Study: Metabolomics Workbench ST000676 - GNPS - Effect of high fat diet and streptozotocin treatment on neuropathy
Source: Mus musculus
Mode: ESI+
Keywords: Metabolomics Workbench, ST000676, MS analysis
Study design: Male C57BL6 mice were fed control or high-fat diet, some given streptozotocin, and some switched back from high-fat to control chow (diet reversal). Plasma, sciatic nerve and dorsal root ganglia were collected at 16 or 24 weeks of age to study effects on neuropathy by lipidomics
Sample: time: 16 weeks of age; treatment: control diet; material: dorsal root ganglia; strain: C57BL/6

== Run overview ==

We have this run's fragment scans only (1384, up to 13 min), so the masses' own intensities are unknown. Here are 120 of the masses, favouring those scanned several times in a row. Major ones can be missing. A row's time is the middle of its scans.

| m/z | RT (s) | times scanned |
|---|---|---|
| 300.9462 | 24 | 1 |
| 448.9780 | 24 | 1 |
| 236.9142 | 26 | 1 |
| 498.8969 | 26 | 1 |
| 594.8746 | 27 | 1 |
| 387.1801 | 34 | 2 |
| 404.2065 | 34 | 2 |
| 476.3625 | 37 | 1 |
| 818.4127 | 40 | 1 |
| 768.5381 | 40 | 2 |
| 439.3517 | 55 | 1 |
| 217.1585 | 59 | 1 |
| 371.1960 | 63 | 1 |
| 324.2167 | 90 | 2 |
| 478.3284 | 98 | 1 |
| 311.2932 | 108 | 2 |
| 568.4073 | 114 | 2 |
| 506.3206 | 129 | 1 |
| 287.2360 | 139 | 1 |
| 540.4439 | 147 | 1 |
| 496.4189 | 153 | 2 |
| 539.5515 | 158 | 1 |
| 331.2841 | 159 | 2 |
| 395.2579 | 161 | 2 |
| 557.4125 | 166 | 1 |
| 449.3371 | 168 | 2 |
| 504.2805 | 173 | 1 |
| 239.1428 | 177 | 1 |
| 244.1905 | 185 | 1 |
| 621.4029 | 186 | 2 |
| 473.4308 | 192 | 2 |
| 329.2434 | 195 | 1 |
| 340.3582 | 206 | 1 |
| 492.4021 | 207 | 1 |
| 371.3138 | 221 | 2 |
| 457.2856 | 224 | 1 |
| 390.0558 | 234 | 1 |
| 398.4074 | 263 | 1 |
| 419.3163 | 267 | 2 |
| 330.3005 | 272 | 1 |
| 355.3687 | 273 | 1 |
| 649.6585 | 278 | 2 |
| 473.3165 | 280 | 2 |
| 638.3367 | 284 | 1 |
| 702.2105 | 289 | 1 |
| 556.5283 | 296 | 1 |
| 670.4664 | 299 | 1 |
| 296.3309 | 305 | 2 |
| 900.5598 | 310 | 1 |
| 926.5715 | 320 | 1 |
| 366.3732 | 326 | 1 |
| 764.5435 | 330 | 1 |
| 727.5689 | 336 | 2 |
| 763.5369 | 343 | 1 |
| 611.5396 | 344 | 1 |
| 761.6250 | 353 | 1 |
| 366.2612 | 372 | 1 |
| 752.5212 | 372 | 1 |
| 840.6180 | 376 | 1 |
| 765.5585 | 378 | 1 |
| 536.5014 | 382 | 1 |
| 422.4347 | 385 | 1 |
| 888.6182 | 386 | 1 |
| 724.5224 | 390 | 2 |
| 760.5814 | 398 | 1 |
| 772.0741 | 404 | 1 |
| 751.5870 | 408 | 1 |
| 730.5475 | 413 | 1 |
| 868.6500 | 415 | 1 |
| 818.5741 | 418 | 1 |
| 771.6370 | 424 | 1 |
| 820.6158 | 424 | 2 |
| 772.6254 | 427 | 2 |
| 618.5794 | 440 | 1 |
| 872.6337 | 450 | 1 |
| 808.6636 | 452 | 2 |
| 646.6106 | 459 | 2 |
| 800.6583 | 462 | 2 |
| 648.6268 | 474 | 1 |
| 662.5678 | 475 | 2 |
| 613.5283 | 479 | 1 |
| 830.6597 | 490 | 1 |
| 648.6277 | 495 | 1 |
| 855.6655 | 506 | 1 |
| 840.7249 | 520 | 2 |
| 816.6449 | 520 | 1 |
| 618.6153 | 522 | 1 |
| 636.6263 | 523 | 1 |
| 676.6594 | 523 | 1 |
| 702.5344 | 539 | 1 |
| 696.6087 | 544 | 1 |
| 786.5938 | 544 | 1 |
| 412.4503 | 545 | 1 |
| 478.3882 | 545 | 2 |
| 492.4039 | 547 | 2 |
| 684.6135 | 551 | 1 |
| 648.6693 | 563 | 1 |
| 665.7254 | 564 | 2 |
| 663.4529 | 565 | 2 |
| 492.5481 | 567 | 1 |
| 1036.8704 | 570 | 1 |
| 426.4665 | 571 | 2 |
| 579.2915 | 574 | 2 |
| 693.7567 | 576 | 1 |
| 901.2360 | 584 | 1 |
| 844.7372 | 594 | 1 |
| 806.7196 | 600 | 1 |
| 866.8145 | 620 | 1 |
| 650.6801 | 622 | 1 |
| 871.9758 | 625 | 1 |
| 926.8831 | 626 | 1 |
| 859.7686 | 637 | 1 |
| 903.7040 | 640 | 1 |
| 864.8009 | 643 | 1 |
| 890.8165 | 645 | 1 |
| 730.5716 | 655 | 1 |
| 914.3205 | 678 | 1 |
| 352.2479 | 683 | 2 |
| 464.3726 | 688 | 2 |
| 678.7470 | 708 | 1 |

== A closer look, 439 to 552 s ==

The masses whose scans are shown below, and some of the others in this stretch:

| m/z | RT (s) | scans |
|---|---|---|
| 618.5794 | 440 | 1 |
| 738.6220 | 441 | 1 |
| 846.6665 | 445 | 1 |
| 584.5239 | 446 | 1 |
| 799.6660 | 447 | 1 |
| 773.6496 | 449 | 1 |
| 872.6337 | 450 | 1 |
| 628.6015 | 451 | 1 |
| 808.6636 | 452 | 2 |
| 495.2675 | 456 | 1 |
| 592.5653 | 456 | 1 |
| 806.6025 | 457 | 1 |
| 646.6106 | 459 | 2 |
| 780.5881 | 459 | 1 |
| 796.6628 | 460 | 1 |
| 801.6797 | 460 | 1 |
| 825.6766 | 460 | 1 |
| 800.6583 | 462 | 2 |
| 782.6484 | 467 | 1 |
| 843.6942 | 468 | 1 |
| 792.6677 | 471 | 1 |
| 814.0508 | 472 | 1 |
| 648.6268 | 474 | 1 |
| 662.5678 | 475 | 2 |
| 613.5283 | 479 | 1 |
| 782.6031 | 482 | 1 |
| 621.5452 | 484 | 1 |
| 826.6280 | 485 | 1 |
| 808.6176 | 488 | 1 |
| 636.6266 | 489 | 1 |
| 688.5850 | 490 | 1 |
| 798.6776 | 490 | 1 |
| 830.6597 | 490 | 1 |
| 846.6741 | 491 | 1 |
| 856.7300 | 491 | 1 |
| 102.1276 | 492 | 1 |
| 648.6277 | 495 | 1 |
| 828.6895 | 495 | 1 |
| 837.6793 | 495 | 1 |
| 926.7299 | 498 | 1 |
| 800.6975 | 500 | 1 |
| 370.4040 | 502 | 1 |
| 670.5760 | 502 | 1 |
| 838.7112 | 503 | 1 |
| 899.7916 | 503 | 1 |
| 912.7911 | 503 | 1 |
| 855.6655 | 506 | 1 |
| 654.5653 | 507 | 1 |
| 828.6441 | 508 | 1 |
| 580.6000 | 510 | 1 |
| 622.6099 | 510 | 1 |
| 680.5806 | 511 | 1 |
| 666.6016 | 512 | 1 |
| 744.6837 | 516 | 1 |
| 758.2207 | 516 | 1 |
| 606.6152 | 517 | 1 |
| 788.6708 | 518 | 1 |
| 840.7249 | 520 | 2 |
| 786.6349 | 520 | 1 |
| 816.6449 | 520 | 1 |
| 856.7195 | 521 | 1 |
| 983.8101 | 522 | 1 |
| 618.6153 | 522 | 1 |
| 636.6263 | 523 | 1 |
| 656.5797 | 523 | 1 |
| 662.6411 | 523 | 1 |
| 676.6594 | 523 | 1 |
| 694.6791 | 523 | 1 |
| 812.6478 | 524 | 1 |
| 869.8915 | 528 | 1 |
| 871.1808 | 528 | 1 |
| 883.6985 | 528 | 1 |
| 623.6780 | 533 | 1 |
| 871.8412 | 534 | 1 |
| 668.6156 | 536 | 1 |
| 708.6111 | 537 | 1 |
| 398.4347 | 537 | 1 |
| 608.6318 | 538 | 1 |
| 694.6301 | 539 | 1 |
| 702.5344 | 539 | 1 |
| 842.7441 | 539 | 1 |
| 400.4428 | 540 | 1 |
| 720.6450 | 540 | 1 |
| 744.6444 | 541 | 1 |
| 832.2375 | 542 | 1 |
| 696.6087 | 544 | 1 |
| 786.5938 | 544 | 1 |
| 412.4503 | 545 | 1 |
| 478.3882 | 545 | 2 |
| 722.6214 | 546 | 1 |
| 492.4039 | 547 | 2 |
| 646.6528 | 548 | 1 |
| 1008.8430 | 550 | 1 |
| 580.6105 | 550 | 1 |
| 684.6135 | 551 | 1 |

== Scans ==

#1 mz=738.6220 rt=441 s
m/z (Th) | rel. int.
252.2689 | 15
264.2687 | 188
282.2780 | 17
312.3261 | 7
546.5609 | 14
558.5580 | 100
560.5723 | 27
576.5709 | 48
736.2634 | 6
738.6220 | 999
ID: Ion formula C44H84NO7+; adduct and structure open. Class: Sphingolipids.
Fragment ions: 252.2689 C17H34N+; 264.2687 C18H34N+; 282.2780 C18H36NO+; 546.5609 C37H72NO+; 558.5580 C38H72NO+; 560.5723 C38H74NO+; 576.5709 C38H74NO2+; 738.6220 precursor

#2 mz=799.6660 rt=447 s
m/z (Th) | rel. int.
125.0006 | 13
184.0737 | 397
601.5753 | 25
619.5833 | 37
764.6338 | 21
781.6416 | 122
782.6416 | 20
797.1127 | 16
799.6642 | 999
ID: sphingomyelin; SM 41:2;O2; C46H91N2O6P; [M+H]+.
Fragment ions: 184.0737 C5H15NO4P+; 619.5833 C44H75O+; 764.6338 C46H87NO5P+ (loss of H2O + NH3); 782.6416 C46H89NO6P+ (loss of NH3); 799.6642 precursor

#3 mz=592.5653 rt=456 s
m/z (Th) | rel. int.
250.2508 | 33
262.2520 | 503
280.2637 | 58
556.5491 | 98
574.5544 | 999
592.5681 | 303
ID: Ion formula C38H74NO3+; adduct and structure open.
Fragment ions: 262.2520 C18H32N+; 280.2637 C18H34NO+; 574.5544 C38H72NO2+ (loss of H2O); 592.5681 precursor

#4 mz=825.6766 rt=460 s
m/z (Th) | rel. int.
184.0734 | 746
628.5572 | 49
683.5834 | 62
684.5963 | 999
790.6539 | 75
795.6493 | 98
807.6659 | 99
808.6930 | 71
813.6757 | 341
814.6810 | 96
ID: [M+H]+ of SM 43:3;O2, C48H93N2O6P.
Fragment ions: 184.0734 C5H15NO4P+

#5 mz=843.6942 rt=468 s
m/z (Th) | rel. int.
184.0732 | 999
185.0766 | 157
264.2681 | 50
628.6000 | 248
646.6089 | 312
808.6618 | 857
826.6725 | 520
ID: Neutral losses: NH3 to 826.6725, H2O + NH3 to 808.6618. No formula scored well. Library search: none.

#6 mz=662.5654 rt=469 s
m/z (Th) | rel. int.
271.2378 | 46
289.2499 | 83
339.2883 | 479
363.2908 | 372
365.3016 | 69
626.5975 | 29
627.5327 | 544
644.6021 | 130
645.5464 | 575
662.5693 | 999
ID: Ion C41H76NO5+, likely [M+NH4]+ of C41H72O5; structure open. Class: Glycerolipids.
Fragment ions: 339.2883 C21H39O3+; 363.2908 C23H39O3+; 627.5327 C41H71O4+ (loss of H2O + NH3); 645.5464 C41H73O5+ (loss of NH3); 662.5693 precursor

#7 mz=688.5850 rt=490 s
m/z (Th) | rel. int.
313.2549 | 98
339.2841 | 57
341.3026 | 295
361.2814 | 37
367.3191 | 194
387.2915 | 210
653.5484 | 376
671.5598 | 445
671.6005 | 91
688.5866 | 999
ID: Level 3: DG 40:5 | C43H74O5 | [M+NH4]+.
Fragment ions: 341.3026 C21H41O3+; 367.3191 C23H43O3+; 387.2915 C25H39O3+; 653.5484 C43H73O4+ (loss of H2O + NH3); 671.5598 C43H75O5+ (loss of NH3); 688.5866 precursor

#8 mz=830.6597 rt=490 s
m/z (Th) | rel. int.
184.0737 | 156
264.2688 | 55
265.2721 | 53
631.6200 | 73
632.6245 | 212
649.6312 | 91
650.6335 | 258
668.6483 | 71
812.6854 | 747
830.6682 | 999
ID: Best ion formula, uncertain: C47H93NO8P+. A better scan would help confirm this.

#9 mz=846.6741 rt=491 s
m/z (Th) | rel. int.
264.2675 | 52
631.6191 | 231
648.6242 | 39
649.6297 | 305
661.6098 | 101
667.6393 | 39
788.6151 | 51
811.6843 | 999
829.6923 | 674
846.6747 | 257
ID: Probably HexCer 43:2;O2, C49H93NO8, as [M+Na]+. This ion alone may not settle the call.

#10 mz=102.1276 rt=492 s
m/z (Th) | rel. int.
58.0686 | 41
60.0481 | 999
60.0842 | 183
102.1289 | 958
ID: Best ion formula, uncertain: C6H16N+.

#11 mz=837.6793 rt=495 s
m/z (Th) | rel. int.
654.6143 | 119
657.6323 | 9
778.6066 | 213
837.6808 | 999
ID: Ion C47H95N2NaO6P+, likely [M+Na]+ of C47H95N2O6P; structure open.
Fragment ions: 778.6066 C44H86NNaO6P+ (loss of C3H9N); 837.6808 precursor

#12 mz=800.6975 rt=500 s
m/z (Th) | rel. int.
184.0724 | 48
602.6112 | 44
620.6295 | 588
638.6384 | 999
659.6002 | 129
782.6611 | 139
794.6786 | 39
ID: Tentatively the lipid HexCer 41:0;O2 (C47H93NO8, [M+H]+).
Fragment ions: 620.6295 C41H82NO2+; 638.6384 C45H82O+•

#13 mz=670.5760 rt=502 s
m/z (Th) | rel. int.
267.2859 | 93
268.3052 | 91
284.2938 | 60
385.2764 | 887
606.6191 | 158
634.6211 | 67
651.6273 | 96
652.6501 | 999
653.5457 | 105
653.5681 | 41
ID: Best ion formula, uncertain: C41H77NNaO4+. This ion alone may not settle the call.

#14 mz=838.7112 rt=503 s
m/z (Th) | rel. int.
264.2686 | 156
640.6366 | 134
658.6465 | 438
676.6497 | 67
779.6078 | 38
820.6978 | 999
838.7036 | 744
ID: Neutral losses: H2O to 820.6978, C6H12O6 to 658.6465. No formula scored well. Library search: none.

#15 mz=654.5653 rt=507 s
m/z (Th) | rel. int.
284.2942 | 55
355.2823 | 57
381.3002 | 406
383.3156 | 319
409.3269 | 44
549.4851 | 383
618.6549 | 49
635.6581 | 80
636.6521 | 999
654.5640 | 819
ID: Ion formula C39H76NO6+; adduct and structure open. Class: Glycerolipids.
Fragment ions: 284.2942 C18H38NO+; 355.2823 C21H39O4+; 381.3002 C23H41O4+; 383.3156 C23H43O4+; 549.4851 C35H65O4+; 654.5640 precursor

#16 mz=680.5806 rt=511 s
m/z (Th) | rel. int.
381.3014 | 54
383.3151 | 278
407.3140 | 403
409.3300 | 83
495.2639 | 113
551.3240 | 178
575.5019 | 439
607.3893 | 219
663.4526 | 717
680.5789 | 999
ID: Ion formula C41H78NO6+; adduct and structure open.

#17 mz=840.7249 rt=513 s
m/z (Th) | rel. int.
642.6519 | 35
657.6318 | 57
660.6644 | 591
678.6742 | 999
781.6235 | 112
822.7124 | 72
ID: Best ion formula, uncertain: C50H98NO8+.
Fragment ions: 660.6644 C44H86NO2+; 678.6742 C44H88NO3+; 822.7124 C50H96NO7+ (loss of H2O)

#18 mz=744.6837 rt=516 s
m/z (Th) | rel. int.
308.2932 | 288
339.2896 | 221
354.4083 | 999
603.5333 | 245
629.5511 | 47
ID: Formula candidates: C48H90NO4+, score 0.78. If C48H90NO4+: peaks explained: 629.5511 C41H73O4+, 603.5333 C39H71O4+, 354.4083 C24H52N+, 339.2896 C21H39O3+, 308.2932 C20H38NO+. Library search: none.

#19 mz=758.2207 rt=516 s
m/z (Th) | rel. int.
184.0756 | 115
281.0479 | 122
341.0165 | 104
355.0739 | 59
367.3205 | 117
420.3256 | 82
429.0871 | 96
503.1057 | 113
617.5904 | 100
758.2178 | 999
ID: Likely siloxane background ion. A better scan would help confirm this.

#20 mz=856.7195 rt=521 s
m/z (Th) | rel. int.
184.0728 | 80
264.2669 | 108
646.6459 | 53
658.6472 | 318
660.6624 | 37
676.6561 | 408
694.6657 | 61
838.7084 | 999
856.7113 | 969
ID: Neutral losses: H2O to 838.7084, C6H12O6 to 676.6561. No formula scored well. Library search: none.

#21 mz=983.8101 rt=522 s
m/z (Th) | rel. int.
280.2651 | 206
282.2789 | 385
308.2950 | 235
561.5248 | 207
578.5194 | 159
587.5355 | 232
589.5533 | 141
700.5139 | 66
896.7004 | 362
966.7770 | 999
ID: Best ion formula, uncertain: C57H112N2O8P+. This ion alone may not settle the call.
Fragment ions: 280.2651 C18H34NO+; 282.2789 C18H36NO+; 308.2950 C20H38NO+

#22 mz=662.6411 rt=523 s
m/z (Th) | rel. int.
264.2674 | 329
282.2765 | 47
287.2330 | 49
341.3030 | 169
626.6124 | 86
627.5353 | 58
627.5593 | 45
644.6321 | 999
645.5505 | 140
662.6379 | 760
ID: Level 3: Cer 18:1;O2/25:1 | C43H83NO3 | [M+H]+.
Fragment ions: 264.2674 C18H34N+; 341.3030 C21H41O3+; 644.6321 C43H82NO2+ (loss of H2O); 662.6379 precursor

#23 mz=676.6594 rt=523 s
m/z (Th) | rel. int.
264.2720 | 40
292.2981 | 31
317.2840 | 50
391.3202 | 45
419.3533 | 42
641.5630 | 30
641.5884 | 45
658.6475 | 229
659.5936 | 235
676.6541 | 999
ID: Best ion formula, uncertain: C44H86NO3+.

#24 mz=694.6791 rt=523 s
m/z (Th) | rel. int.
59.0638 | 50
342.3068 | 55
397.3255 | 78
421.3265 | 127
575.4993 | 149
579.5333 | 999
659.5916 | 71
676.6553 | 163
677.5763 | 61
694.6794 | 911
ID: Likely inorganic or metal-containing ion. A better scan would help confirm this.

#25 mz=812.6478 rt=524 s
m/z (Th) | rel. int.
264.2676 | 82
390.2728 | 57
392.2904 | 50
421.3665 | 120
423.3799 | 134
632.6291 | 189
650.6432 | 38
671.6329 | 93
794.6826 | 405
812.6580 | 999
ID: Ion formula C47H91NO7P+; adduct and structure open. Class: Glycerophospholipids.
Fragment ions: 264.2676 C18H34N+; 392.2904 C20H43NO4P+; 421.3665 C27H49O3+; 423.3799 C27H51O3+; 650.6432 C42H84NO3+; 671.6329 C45H83O3+; 812.6580 precursor

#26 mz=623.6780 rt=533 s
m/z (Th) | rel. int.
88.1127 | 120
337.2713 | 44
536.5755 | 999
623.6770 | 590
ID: By mass alone: 88.1127 C5H14N+. Formula candidates: C41H87N2O+, score 0.25. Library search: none.

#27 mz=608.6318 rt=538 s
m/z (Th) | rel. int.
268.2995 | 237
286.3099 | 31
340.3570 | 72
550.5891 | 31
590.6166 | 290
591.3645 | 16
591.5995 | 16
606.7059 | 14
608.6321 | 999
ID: Ion C40H82NO2+, likely [M+H]+ of C40H81NO2; structure open. Class: Fatty Acyls.
Fragment ions: 268.2995 C18H38N+; 286.3099 C18H40NO+; 340.3570 C22H46NO+; 550.5891 C37H76NO+ (loss of C3H6O); 608.6321 precursor

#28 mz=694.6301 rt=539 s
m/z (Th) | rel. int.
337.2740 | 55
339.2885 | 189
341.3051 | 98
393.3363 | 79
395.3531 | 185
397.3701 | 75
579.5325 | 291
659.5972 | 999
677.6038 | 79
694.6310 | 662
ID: Ion C43H84NO5+, likely [M+NH4]+ of C43H80O5; structure open. Class: Glycerolipids.
Fragment ions: 337.2740 C21H37O3+; 339.2885 C21H39O3+; 341.3051 C21H41O3+; 393.3363 C25H45O3+; 395.3531 C25H47O3+; 397.3701 C25H49O3+; 579.5325 C37H71O4+; 659.5972 C43H79O4+ (loss of H2O + NH3); 677.6038 C43H81O5+ (loss of NH3); 694.6310 precursor

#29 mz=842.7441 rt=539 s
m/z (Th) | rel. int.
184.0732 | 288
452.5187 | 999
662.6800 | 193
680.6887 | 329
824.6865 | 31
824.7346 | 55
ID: Ion C50H100NO8+, likely [M+H]+ of C50H99NO8; structure open. Class: Sphingolipids.
Fragment ions: 452.5187 C31H66N+; 662.6800 C44H88NO2+; 680.6887 C44H90NO3+; 824.7346 C50H98NO7+ (loss of H2O)

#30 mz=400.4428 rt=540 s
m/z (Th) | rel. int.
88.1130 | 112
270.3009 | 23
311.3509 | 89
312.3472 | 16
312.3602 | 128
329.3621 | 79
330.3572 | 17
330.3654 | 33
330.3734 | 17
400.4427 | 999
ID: By mass alone: 88.1130 C5H14N+. No formula scored well. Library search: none.

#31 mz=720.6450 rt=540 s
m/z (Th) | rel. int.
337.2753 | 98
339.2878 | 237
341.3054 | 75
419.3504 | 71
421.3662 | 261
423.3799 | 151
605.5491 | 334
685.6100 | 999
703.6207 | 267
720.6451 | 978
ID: Fragments are those of a diacylglycerol. Mass fits DG 42:3, C45H82O5, as [M+NH4]+. Sum composition; the individual chains are not resolved.
Fragment ions: 337.2753 C21H37O3+; 339.2878 C21H39O3+; 341.3054 C21H41O3+; 419.3504 C27H47O3+; 421.3662 C27H49O3+; 423.3799 C27H51O3+; 605.5491 C39H73O4+; 685.6100 C45H81O4+ (loss of H2O + NH3); 703.6207 C45H83O5+ (loss of NH3); 720.6451 precursor

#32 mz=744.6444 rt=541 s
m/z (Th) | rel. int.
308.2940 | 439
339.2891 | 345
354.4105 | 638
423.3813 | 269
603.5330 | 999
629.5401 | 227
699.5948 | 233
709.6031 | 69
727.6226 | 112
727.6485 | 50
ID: Neutral losses: NH3 to 727.6226. Formula candidates: C47H86NO5+, score 0.27. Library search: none.

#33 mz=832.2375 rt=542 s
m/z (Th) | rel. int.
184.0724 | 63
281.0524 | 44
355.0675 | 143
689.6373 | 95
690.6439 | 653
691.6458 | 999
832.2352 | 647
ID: Likely siloxane background ion. A better scan would help confirm this.

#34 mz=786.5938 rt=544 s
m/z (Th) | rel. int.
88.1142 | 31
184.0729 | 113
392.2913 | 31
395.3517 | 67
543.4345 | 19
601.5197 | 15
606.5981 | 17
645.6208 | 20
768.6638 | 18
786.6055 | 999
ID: Best ion formula, uncertain: C44H85NO8P+. A better scan would help confirm this.
Fragment ions: 184.0729 C5H15NO4P+; 392.2913 C20H43NO4P+; 395.3517 C25H47O3+; 601.5197 C39H69O4+; 606.5981 C43H76N+; 645.6208 C43H81O3+; 786.6055 precursor

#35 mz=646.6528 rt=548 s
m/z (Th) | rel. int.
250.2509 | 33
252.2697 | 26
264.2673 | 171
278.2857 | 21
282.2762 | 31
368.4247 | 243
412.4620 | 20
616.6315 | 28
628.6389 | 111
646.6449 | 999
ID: Ion C43H84NO2+, likely [M+H-H2O]+ of C43H85NO3; structure open. A better scan would help confirm this.
Fragment ions: 250.2509 C17H32N+; 252.2697 C17H34N+; 264.2673 C18H34N+; 278.2857 C19H36N+; 368.4247 C25H54N+; 628.6389 C43H82NO+ (loss of H2O); 646.6449 precursor

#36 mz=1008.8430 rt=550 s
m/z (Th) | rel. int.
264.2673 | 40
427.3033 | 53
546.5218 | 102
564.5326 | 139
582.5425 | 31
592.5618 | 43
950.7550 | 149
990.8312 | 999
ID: Ion C60H114NO10+, likely [M+H]+ of C60H113NO10; structure open. Class: Sphingolipids.
Fragment ions: 427.3033 C24H43O6+; 564.5326 C36H70NO3+; 592.5618 C38H74NO3+; 990.8312 C60H112NO9+ (loss of H2O)
Candidates for C60H113NO10 [M+H]+, with the chance of each: CCCCCCC=CCCCCCCCCCC(=O)OC1C(OCC(NC(=O)C(O)CCCCCCCCCCCCCCCC)C(O)C=CCCCCCCCCCCCCC)OC(CO)C(O)C1O: 50%; other: 50%

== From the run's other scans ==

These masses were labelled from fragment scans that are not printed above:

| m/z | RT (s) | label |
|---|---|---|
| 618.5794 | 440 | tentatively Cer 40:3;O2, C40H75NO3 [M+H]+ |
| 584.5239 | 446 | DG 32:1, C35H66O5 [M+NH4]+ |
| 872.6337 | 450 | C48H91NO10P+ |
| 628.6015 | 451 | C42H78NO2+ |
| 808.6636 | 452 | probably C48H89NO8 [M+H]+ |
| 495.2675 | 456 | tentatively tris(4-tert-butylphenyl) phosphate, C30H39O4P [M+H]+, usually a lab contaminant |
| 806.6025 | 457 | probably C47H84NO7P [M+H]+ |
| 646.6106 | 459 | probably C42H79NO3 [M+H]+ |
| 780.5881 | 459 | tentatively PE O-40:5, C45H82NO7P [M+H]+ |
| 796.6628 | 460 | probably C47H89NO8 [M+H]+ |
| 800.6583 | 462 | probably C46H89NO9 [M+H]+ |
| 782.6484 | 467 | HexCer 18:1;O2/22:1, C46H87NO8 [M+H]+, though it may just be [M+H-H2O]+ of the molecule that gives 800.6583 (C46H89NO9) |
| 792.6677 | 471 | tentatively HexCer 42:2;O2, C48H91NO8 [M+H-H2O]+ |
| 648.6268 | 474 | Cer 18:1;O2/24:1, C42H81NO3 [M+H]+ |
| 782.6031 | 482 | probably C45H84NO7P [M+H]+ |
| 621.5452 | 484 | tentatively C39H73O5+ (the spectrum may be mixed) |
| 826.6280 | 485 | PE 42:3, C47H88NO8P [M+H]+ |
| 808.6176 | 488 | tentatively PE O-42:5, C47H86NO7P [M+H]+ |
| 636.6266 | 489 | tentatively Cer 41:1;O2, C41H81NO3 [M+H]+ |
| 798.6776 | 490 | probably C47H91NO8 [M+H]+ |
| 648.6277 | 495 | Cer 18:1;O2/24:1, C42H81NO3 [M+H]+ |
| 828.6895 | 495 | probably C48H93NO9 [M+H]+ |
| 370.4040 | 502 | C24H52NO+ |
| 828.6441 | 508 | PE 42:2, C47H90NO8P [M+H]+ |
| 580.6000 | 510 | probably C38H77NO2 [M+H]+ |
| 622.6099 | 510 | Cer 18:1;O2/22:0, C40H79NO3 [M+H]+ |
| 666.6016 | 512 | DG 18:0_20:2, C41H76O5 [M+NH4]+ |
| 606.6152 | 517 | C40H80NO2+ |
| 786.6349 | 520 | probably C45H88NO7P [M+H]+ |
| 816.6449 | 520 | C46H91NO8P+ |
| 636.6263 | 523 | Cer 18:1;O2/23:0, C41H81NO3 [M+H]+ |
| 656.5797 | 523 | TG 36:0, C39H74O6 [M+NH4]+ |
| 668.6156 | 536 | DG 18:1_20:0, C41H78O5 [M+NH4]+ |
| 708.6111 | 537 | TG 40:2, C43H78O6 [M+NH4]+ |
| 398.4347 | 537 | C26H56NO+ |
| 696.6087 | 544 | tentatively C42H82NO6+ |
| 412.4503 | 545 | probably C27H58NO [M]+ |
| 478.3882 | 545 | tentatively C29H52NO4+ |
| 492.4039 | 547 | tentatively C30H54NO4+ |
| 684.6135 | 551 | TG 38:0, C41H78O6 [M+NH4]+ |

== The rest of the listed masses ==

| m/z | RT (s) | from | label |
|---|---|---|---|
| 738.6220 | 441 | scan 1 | C44H84NO7+ |
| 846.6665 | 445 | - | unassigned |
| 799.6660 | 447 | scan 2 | SM 41:2;O2, C46H91N2O6P [M+H]+ |
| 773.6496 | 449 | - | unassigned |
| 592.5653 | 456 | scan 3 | C38H74NO3+ |
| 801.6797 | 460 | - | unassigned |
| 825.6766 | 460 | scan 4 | SM 43:3;O2, C48H93N2O6P [M+H]+ |
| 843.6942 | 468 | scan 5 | unassigned |
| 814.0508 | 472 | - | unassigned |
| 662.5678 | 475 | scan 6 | probably C41H72O5 [M+NH4]+ |
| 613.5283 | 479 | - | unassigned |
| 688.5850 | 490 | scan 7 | DG 40:5, C43H74O5 [M+NH4]+ |
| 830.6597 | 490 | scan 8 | tentatively C47H93NO8P+ |
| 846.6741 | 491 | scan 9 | likely HexCer 43:2;O2, C49H93NO8 [M+Na]+ |
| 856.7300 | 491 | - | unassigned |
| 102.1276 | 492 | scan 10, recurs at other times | tentatively C6H16N+ (perhaps background, or a peak's tail) |
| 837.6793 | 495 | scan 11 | probably C47H95N2O6P [M+Na]+ |
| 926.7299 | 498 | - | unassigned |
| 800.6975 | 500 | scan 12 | tentatively HexCer 41:0;O2, C47H93NO8 [M+H]+ |
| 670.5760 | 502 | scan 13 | tentatively C41H77NNaO4+ |
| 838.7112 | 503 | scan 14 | unassigned |
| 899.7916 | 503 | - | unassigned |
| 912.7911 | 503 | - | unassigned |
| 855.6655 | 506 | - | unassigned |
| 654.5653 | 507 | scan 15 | C39H76NO6+ |
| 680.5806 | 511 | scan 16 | probably C41H78NO6+ |
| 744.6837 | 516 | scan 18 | unassigned |
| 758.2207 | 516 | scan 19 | probably a siloxane background ion |
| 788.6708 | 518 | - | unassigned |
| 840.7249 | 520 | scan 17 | tentatively C50H98NO8+ |
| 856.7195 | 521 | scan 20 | unassigned |
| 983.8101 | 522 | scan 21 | tentatively C57H112N2O8P+ |
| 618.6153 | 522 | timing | probably [M+H-H2O]+ of the molecule that gives 636.6263 (Cer 18:1;O2/23:0) |
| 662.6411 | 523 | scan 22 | Cer 18:1;O2/25:1, C43H83NO3 [M+H]+ |
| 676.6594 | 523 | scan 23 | tentatively C44H86NO3+ |
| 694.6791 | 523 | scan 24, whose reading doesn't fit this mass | unassigned |
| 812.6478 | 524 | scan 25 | C47H91NO7P+ |
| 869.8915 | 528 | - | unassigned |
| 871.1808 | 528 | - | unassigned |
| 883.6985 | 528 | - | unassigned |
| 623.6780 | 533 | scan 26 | unassigned |
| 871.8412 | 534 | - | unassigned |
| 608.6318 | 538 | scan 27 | probably C40H81NO2 [M+H]+ |
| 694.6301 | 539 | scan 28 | probably C43H80O5 [M+NH4]+ |
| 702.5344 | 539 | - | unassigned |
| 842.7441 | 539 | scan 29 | probably C50H99NO8 [M+H]+ |
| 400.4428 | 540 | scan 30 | unassigned |
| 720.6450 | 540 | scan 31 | DG 42:3, C45H82O5 [M+NH4]+ |
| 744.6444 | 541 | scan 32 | unassigned |
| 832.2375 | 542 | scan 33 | probably a siloxane background ion |
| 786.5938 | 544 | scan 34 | tentatively C44H85NO8P+ |
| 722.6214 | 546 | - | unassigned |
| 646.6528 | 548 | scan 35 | probably C43H85NO3 [M+H-H2O]+ |
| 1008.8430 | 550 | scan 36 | probably C60H113NO10 [M+H]+ |
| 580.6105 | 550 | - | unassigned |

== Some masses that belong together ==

- At 523 s, 2 masses probably come from one molecule, Cer 18:1;O2/23:0 (C41H81NO3): 636.6263 [M+H]+ and 618.6153 [M+H-H2O]+.